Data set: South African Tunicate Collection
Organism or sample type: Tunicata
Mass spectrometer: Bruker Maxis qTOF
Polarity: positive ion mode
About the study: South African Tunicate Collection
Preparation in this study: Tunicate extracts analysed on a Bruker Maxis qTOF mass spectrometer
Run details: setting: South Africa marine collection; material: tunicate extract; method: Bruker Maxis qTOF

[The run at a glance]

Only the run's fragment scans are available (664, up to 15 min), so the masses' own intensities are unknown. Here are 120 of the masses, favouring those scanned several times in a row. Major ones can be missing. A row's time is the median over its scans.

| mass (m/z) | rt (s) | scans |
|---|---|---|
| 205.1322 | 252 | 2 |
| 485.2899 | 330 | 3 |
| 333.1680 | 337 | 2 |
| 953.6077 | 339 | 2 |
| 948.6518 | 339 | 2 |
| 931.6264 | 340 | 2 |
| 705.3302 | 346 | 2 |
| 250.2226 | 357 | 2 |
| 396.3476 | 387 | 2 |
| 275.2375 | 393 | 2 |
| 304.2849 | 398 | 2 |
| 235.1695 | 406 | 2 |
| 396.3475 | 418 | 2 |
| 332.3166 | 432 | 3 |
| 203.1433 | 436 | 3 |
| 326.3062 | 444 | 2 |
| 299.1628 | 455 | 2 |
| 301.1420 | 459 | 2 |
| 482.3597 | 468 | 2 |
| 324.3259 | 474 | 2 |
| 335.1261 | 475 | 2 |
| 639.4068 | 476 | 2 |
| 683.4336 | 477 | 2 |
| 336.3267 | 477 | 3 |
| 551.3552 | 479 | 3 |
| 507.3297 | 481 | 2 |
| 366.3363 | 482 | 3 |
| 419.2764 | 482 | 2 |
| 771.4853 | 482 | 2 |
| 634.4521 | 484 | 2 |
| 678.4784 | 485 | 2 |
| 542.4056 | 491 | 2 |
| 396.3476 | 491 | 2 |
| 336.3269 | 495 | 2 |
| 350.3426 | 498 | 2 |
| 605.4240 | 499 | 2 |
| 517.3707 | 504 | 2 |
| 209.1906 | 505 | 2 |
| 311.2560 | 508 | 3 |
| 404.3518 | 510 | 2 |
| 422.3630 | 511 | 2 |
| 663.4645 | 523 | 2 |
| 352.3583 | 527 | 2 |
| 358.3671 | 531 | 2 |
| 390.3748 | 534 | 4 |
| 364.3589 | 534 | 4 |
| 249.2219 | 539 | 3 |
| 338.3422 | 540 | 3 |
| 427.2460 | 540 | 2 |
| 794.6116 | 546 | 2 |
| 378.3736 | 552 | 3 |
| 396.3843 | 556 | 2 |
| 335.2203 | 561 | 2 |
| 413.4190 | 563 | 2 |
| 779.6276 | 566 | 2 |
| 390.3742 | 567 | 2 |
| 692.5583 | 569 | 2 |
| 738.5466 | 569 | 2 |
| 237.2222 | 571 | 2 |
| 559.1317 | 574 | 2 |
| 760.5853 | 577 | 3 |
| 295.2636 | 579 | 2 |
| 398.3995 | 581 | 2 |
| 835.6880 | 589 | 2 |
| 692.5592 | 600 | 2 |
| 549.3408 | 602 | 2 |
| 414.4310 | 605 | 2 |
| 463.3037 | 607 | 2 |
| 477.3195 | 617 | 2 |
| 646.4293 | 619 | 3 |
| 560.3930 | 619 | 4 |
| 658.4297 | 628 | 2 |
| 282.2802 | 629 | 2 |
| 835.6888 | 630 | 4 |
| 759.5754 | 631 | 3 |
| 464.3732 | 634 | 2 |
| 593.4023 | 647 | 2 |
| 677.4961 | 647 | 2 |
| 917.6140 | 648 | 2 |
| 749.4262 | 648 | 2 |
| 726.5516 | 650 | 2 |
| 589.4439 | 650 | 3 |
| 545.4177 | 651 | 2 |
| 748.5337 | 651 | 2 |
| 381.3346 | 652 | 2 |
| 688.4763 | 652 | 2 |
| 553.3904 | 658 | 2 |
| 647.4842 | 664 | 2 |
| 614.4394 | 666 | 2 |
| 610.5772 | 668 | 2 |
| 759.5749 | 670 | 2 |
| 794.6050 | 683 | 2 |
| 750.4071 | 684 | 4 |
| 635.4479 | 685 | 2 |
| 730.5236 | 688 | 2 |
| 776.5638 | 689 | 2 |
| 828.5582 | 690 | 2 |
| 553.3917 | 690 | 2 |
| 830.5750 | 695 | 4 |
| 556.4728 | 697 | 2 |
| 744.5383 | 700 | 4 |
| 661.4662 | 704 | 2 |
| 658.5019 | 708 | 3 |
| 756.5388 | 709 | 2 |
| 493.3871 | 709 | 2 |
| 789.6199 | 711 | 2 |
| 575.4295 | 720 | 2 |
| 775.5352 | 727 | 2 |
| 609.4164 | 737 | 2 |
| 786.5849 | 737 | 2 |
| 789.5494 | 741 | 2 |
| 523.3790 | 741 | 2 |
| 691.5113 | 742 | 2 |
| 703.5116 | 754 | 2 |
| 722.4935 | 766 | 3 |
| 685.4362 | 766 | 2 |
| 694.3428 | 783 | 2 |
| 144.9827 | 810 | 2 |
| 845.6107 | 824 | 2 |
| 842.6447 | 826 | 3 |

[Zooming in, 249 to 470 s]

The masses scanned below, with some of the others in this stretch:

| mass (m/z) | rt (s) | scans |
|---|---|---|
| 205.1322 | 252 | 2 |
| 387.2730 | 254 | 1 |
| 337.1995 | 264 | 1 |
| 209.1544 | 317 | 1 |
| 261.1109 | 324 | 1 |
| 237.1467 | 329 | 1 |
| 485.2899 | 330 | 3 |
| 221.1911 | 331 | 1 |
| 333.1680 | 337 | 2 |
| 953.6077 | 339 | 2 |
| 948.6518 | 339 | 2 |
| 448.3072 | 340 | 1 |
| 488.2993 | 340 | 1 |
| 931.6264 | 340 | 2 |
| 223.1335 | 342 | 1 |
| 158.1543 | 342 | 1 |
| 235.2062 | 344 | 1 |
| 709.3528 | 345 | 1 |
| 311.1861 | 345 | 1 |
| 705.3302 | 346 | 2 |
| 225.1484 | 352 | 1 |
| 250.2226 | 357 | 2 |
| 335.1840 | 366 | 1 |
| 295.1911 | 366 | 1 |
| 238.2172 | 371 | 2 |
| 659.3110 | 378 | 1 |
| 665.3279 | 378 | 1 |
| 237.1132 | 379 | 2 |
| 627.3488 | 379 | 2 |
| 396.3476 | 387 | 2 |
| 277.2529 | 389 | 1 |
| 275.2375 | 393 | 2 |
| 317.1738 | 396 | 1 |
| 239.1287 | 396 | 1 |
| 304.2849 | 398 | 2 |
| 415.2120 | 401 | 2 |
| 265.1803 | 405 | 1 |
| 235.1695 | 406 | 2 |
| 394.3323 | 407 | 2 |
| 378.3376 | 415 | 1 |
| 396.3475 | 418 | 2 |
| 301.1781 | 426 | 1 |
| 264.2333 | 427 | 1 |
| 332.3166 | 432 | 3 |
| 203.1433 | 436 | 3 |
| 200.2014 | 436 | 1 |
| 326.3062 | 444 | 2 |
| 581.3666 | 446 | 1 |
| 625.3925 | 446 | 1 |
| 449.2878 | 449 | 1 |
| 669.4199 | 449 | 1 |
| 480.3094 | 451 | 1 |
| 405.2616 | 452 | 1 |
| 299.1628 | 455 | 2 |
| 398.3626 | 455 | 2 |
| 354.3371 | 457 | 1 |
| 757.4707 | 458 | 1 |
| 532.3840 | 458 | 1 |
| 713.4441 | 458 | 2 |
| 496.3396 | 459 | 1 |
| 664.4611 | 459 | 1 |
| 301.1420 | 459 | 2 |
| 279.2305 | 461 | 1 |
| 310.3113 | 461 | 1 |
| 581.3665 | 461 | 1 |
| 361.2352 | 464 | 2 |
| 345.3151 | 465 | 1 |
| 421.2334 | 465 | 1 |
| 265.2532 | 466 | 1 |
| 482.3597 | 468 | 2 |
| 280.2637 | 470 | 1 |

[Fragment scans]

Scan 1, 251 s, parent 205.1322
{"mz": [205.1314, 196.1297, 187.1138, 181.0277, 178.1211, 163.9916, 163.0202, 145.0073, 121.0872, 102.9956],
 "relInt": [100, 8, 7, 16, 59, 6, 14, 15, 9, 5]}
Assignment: Ion formula probably C10H18N2NaO+. This scan alone may not settle the call.
Peak assignments:
m/z 178.1211 C9H17NNaO+ (HCN lost)
m/z 205.1314 precursor

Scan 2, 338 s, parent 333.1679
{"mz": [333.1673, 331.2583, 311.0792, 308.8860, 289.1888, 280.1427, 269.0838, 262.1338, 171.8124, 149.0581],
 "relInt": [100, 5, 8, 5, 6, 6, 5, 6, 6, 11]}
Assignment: Ion formula probably C17H26NaO5+. This scan alone may not settle the call.

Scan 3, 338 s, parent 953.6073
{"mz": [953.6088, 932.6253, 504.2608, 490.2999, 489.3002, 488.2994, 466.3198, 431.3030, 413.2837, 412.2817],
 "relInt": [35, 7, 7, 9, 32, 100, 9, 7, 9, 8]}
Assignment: The ion is C52H86N2NaO12+. Class: Steroids and steroid derivatives.
Peak assignments:
m/z 412.2817 C24H39NNaO3+
m/z 953.6088 precursor

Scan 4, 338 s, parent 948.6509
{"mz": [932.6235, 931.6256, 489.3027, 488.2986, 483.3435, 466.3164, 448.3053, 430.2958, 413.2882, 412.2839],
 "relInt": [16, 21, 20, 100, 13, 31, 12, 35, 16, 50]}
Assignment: Likely glycocholic acid, CC(CCC(=O)NCC(=O)O)C1CCC2C3C(O)CC4CC(O)CCC4(C)C3CC(O)C12C or a close isomer (C26H43NO6, [2M+NH4]+). Class: Steroids and steroid derivatives. Another ion of the same compound would help confirm this.
Peak assignments:
m/z 430.2958 C26H40NO4+
m/z 483.3435 C26H47N2O6+
m/z 931.6256 C52H87N2O12+ (NH3 lost)
m/z 932.6235 C51H86N3O12+ (CH4 lost)

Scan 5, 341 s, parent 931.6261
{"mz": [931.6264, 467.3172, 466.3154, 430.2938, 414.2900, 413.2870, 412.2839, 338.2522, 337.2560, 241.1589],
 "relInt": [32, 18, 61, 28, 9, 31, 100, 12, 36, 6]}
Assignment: Elutes with scan 4, and the two masses fit one molecule, C26H43NO6, as [2M+NH4]+ there and [2M+H]+ here. That would make the ion C52H87N2O12+.
Peak assignments:
m/z 241.1589 C17H21O+
m/z 337.2560 C24H33O+
m/z 338.2522 C16H36NO6+
m/z 412.2839 C26H38NO3+
m/z 466.3154 C26H44NO6+
m/z 931.6264 precursor

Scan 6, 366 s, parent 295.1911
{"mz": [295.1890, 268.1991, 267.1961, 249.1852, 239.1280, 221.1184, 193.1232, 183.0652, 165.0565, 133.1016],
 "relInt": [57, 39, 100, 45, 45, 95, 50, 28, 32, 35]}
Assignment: The ion is C17H27O4+.
Peak assignments:
m/z 133.1016 C10H13+
m/z 183.0652 C9H11O4+
m/z 193.1232 C12H17O2+
m/z 221.1184 C13H17O3+ (C4H10O lost)
m/z 239.1280 C13H19O4+ (C4H8 lost)
m/z 249.1852 C16H25O2+ (CH2O2 lost)
m/z 267.1961 C16H27O3+ (CO lost)
m/z 295.1890 precursor

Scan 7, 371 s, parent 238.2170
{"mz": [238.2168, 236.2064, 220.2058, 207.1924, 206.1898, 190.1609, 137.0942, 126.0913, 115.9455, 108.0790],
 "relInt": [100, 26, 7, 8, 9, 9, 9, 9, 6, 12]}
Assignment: Ion formula probably C15H28NO+. This scan alone may not settle the call.

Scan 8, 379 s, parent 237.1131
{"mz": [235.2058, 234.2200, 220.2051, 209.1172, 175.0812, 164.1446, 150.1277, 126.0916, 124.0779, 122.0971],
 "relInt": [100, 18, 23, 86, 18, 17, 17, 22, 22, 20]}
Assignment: Ion formula probably C13H17O4+. This scan alone may not settle the call. Much of the strong signal is not assigned to this ion.

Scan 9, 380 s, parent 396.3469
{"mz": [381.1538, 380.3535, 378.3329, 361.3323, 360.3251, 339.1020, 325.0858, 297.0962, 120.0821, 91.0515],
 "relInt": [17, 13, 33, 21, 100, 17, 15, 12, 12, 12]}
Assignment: Ion formula probably C24H46NO3+.

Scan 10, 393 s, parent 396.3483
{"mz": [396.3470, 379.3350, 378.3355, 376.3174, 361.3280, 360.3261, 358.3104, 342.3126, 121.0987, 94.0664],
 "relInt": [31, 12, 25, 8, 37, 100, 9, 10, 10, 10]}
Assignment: Ion formula probably C24H46NO3+.
Peak assignments:
m/z 94.0664 C6H8N+
m/z 360.3261 C24H42NO+ (2 H2O lost)
m/z 378.3355 C24H44NO2+ (H2O lost)
m/z 396.3470 precursor

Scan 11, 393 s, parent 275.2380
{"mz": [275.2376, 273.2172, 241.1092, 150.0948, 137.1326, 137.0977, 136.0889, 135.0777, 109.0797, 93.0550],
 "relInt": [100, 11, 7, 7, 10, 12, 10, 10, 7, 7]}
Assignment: Ion formula probably C19H31O+. This scan alone may not settle the call.

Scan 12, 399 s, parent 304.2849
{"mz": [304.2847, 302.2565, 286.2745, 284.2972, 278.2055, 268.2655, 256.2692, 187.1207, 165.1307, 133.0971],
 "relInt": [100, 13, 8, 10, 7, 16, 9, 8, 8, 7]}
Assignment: Ion formula probably C17H38NO3+.

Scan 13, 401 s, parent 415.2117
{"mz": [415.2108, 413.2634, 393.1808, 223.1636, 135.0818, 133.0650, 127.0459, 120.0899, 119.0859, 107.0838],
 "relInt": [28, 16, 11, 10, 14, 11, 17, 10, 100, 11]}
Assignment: Likely formula C24H30O6 ([M+H]+, ion C24H31O6+).
Peak assignments:
m/z 119.0859 C9H11+
m/z 133.0650 C9H9O+
m/z 135.0818 C9H11O+
m/z 415.2108 precursor

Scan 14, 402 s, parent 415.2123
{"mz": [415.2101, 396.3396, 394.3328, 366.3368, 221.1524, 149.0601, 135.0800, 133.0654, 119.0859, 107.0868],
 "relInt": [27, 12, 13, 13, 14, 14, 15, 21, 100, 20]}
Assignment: Likely formula C24H30O6 ([M+H]+, ion C24H31O6+).
Peak assignments:
m/z 107.0868 C8H11+
m/z 119.0859 C9H11+
m/z 133.0654 C9H9O+
m/z 135.0800 C9H11O+
m/z 149.0601 C9H9O2+
m/z 221.1524 C14H21O2+
m/z 415.2101 precursor

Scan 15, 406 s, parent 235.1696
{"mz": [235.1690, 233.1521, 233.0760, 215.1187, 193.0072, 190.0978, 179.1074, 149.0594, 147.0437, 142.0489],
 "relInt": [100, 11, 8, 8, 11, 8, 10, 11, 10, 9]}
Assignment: Likely formula C15H22O2 ([M+H]+, ion C15H23O2+).

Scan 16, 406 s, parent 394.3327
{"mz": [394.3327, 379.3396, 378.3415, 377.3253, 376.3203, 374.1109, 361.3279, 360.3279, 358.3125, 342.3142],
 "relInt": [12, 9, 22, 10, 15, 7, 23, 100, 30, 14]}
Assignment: Ion formula probably C24H44NO3+.

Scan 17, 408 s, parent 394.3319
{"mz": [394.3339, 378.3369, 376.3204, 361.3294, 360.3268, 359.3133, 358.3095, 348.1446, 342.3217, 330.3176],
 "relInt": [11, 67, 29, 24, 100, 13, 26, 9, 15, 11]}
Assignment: The ion is C24H44NO3+.

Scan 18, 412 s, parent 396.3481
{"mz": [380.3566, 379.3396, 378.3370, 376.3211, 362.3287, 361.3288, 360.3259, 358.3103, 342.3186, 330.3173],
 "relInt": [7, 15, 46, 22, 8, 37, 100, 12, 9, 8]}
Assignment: The ion is C24H46NO3+.
Peak assignments:
m/z 330.3173 C23H40N+
m/z 342.3186 C24H40N+ (3 H2O lost)
m/z 360.3259 C24H42NO+ (2 H2O lost)
m/z 378.3370 C24H44NO2+ (H2O lost)

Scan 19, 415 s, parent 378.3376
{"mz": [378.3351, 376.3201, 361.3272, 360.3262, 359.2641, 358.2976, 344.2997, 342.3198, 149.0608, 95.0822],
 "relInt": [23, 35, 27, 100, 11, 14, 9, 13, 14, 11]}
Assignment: Likely formula C24H43NO2 ([M+H]+, ion C24H44NO2+).
Peak assignments:
m/z 149.0608 C9H9O2+
m/z 360.3262 C24H42NO+ (H2O lost)
m/z 378.3351 precursor

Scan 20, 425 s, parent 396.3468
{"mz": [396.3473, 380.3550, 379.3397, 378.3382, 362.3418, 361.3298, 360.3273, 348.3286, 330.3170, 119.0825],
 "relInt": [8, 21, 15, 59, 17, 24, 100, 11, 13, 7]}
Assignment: The ion is C24H46NO3+.
Peak assignments:
m/z 330.3170 C23H40N+
m/z 348.3286 C23H42NO+ (CH4O2 lost)
m/z 360.3273 C24H42NO+ (2 H2O lost)
m/z 378.3382 C24H44NO2+ (H2O lost)
m/z 396.3473 precursor

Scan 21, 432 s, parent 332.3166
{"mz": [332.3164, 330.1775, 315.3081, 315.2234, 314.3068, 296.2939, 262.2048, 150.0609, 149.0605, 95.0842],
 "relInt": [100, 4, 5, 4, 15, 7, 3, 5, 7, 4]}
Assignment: Ion formula probably C19H42NO3+.

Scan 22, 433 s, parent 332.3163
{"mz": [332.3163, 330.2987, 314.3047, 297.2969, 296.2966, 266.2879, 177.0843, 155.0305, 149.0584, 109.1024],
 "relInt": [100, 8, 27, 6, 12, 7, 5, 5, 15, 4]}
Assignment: Ion formula probably C19H42NO3+.

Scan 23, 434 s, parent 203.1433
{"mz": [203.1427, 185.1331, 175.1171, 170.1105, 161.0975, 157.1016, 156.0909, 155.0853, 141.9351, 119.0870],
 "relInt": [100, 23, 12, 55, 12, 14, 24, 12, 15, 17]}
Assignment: Likely formula C14H18O ([M+H]+, ion C14H19O+).
Peak assignments:
m/z 119.0870 C9H11+ (C5H8O lost)
m/z 155.0853 C12H11+
m/z 157.1016 C12H13+ (C2H6O lost)
m/z 161.0975 C11H13O+ (C3H6 lost)
m/z 185.1331 C14H17+ (H2O lost)
m/z 203.1427 precursor

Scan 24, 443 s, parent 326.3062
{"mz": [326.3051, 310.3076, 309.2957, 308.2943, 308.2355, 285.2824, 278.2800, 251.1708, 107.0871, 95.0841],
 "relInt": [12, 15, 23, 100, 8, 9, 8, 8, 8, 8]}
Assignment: The ion is C20H40NO2+.
Peak assignments:
m/z 308.2943 C20H38NO+ (H2O lost)
m/z 326.3051 precursor

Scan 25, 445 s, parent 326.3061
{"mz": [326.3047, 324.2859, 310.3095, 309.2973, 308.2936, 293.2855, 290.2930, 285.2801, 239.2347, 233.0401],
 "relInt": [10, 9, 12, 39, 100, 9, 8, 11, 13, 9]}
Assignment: Likely formula C20H39NO2 ([M+H]+, ion C20H40NO2+).
Peak assignments:
m/z 285.2801 C18H37O2+ (C2H3N lost)
m/z 308.2936 C20H38NO+ (H2O lost)
m/z 326.3047 precursor

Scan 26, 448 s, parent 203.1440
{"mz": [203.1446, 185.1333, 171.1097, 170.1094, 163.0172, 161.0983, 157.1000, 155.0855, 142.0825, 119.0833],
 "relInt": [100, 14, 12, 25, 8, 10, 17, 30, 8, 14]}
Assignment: Neutral losses: H2O to 185.1333, C3H6 to 161.0983.

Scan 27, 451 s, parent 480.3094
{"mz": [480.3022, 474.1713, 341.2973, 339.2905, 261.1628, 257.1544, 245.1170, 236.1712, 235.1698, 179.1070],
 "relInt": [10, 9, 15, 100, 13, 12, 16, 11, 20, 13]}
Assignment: Ion formula probably C23H47NO7P+. Class: Glycerophospholipids.
Peak assignments:
m/z 179.1070 C11H15O2+
m/z 235.1698 C15H23O2+
m/z 257.1544 C17H21O2+
m/z 339.2905 C21H39O3+

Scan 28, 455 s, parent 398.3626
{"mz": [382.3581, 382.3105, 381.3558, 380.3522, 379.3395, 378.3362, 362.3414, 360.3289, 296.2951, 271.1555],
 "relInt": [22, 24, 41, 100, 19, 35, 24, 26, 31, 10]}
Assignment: The ion is C24H48NO3+.

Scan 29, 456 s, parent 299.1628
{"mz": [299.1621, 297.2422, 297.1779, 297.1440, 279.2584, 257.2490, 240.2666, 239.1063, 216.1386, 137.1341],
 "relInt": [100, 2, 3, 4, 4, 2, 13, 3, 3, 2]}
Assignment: Ion formula probably C19H23O3+. May be an in-source fragment.

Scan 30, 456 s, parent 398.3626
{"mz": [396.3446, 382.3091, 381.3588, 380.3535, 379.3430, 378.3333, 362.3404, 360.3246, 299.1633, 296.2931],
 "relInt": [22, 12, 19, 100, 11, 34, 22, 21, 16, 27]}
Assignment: The ion is C24H48NO3+.
Peak assignments:
m/z 296.2931 C19H38NO+
m/z 362.3404 C24H44NO+ (2 H2O lost)
m/z 380.3535 C24H46NO2+ (H2O lost)

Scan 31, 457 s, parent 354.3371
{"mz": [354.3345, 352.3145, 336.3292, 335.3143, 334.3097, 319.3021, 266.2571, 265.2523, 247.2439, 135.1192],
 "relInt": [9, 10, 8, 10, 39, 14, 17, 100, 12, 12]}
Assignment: The ion is C22H44NO2+.
Peak assignments:
m/z 265.2523 C18H33O+ (C4H11NO lost)
m/z 319.3021 C22H39O+ (H2O + NH3 lost)
m/z 336.3292 C22H42NO+ (H2O lost)
m/z 354.3345 precursor

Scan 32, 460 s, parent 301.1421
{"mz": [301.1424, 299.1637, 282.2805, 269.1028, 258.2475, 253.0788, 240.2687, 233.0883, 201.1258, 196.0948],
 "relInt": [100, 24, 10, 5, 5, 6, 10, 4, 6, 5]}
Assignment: Ion formula probably C16H22NaO4+. This scan alone may not settle the call.

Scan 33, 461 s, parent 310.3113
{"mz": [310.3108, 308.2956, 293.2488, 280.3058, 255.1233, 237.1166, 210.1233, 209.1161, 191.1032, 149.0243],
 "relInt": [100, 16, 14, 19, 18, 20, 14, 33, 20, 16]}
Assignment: Ion formula probably C20H40NO+. The call may need more than this one scan. Much of the strong signal is not assigned to this ion.

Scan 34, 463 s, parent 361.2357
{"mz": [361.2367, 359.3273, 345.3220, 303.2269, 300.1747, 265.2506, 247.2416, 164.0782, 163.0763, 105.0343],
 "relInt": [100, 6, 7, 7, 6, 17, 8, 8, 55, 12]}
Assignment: Ion formula probably C20H34NaO4+. This scan alone may not settle the call.
Peak assignments:
m/z 105.0343 C7H5O+
m/z 163.0763 C10H11O2+
m/z 361.2367 precursor

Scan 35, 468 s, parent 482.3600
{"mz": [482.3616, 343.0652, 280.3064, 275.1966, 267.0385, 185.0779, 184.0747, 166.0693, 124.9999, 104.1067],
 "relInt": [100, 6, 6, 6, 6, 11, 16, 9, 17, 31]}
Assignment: Likely the lipid LPC O-16:0 (C24H52NO6P, [M+H]+). This scan alone may not settle the call.
Peak assignments:
m/z 104.1067 C5H14NO+
m/z 124.9999 C2H6O4P+
m/z 482.3616 precursor

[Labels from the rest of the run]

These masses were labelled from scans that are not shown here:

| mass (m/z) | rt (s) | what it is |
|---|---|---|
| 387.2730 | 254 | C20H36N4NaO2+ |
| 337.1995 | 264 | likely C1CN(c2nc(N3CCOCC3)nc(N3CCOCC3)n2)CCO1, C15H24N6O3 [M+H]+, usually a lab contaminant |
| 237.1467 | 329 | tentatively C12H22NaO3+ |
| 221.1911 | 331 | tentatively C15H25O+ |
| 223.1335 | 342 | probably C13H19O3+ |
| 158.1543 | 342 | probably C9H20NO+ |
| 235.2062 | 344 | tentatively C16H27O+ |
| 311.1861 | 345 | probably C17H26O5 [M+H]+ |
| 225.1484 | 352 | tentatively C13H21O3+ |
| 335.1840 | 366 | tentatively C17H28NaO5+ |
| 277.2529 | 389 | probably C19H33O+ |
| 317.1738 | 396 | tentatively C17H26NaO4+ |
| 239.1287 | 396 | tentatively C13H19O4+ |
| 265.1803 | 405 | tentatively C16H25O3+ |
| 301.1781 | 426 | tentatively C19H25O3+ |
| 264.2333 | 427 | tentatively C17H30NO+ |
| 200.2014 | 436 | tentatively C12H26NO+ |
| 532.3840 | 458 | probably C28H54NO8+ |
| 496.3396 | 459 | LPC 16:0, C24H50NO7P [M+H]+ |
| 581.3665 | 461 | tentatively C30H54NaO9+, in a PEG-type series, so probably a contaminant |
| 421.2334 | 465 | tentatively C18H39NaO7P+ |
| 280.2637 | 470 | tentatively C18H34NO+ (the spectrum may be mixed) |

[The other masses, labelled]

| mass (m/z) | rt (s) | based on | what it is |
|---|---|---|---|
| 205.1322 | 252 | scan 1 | tentatively C10H18N2NaO+ |
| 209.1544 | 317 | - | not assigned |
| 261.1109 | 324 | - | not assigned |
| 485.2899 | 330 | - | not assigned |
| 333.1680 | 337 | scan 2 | tentatively C17H26NaO5+ |
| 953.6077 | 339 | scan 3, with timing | probably [2M+Na]+ of the molecule that gives 948.6518 (likely glycocholic acid or an isomer) |
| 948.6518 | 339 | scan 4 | likely glycocholic acid or an isomer, C26H43NO6 [2M+NH4]+ |
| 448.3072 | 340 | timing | probably [M+H-H2O]+ of the molecule that gives 948.6518 (likely glycocholic acid or an isomer) |
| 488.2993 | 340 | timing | probably [M+Na]+ of the molecule that gives 948.6518 (likely glycocholic acid or an isomer) |
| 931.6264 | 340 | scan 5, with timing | probably [2M+H]+ of the molecule that gives 948.6518 (likely glycocholic acid or an isomer) |
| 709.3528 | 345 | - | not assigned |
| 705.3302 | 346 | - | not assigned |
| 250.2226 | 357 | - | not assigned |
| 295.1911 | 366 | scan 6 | C17H27O4+ |
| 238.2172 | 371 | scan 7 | tentatively C15H28NO+ |
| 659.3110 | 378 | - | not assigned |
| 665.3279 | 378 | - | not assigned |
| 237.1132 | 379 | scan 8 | tentatively C13H17O4+ (the spectrum may be mixed) |
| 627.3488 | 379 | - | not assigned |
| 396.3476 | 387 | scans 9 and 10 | tentatively C24H46NO3+ |
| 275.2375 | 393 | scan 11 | tentatively C19H31O+ |
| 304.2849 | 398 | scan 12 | tentatively C17H38NO3+ |
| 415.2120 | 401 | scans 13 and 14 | probably C24H30O6 [M+H]+ |
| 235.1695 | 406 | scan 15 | probably C15H22O2 [M+H]+ |
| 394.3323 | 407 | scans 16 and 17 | tentatively C24H44NO3+ |
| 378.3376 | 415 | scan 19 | probably C24H43NO2 [M+H]+ |
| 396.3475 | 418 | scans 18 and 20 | C24H46NO3+ |
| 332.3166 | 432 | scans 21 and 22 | tentatively C19H42NO3+ |
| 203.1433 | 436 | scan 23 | probably C14H18O [M+H]+ |
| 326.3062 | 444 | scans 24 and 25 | probably C20H39NO2 [M+H]+ |
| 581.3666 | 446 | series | probably a PEG-type polymer or detergent, in a series with steps of C2H4O |
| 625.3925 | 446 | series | probably a PEG-type polymer or detergent, in a series with steps of C2H4O |
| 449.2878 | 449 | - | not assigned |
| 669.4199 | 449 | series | probably a PEG-type polymer or detergent, in a series with steps of C2H4O |
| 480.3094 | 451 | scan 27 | tentatively C23H47NO7P+ |
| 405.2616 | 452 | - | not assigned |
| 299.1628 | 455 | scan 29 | tentatively C19H23O3+ |
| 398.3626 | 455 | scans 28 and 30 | probably C24H48NO3+ |
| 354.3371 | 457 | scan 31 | C22H44NO2+ |
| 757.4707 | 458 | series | probably a PEG-type polymer or detergent, in a series with steps of C2H4O |
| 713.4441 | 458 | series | probably a PEG-type polymer or detergent, in a series with steps of C2H4O |
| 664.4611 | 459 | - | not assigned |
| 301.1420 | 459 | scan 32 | tentatively C16H22NaO4+ |
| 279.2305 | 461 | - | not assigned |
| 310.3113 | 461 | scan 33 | tentatively C20H40NO+ (the spectrum may be mixed) |
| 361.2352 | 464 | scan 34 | tentatively C20H34NaO4+ |
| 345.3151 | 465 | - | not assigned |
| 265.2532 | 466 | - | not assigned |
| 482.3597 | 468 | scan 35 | likely LPC O-16:0, C24H52NO6P [M+H]+ |

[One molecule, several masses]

- At 339 s, 5 masses probably come from one molecule, likely glycocholic acid or an isomer (C26H43NO6): 948.6518 [2M+NH4]+, 488.2993 [M+Na]+, 448.3072 [M+H-H2O]+, 931.6264 [2M+H]+ and 953.6077 [2M+Na]+.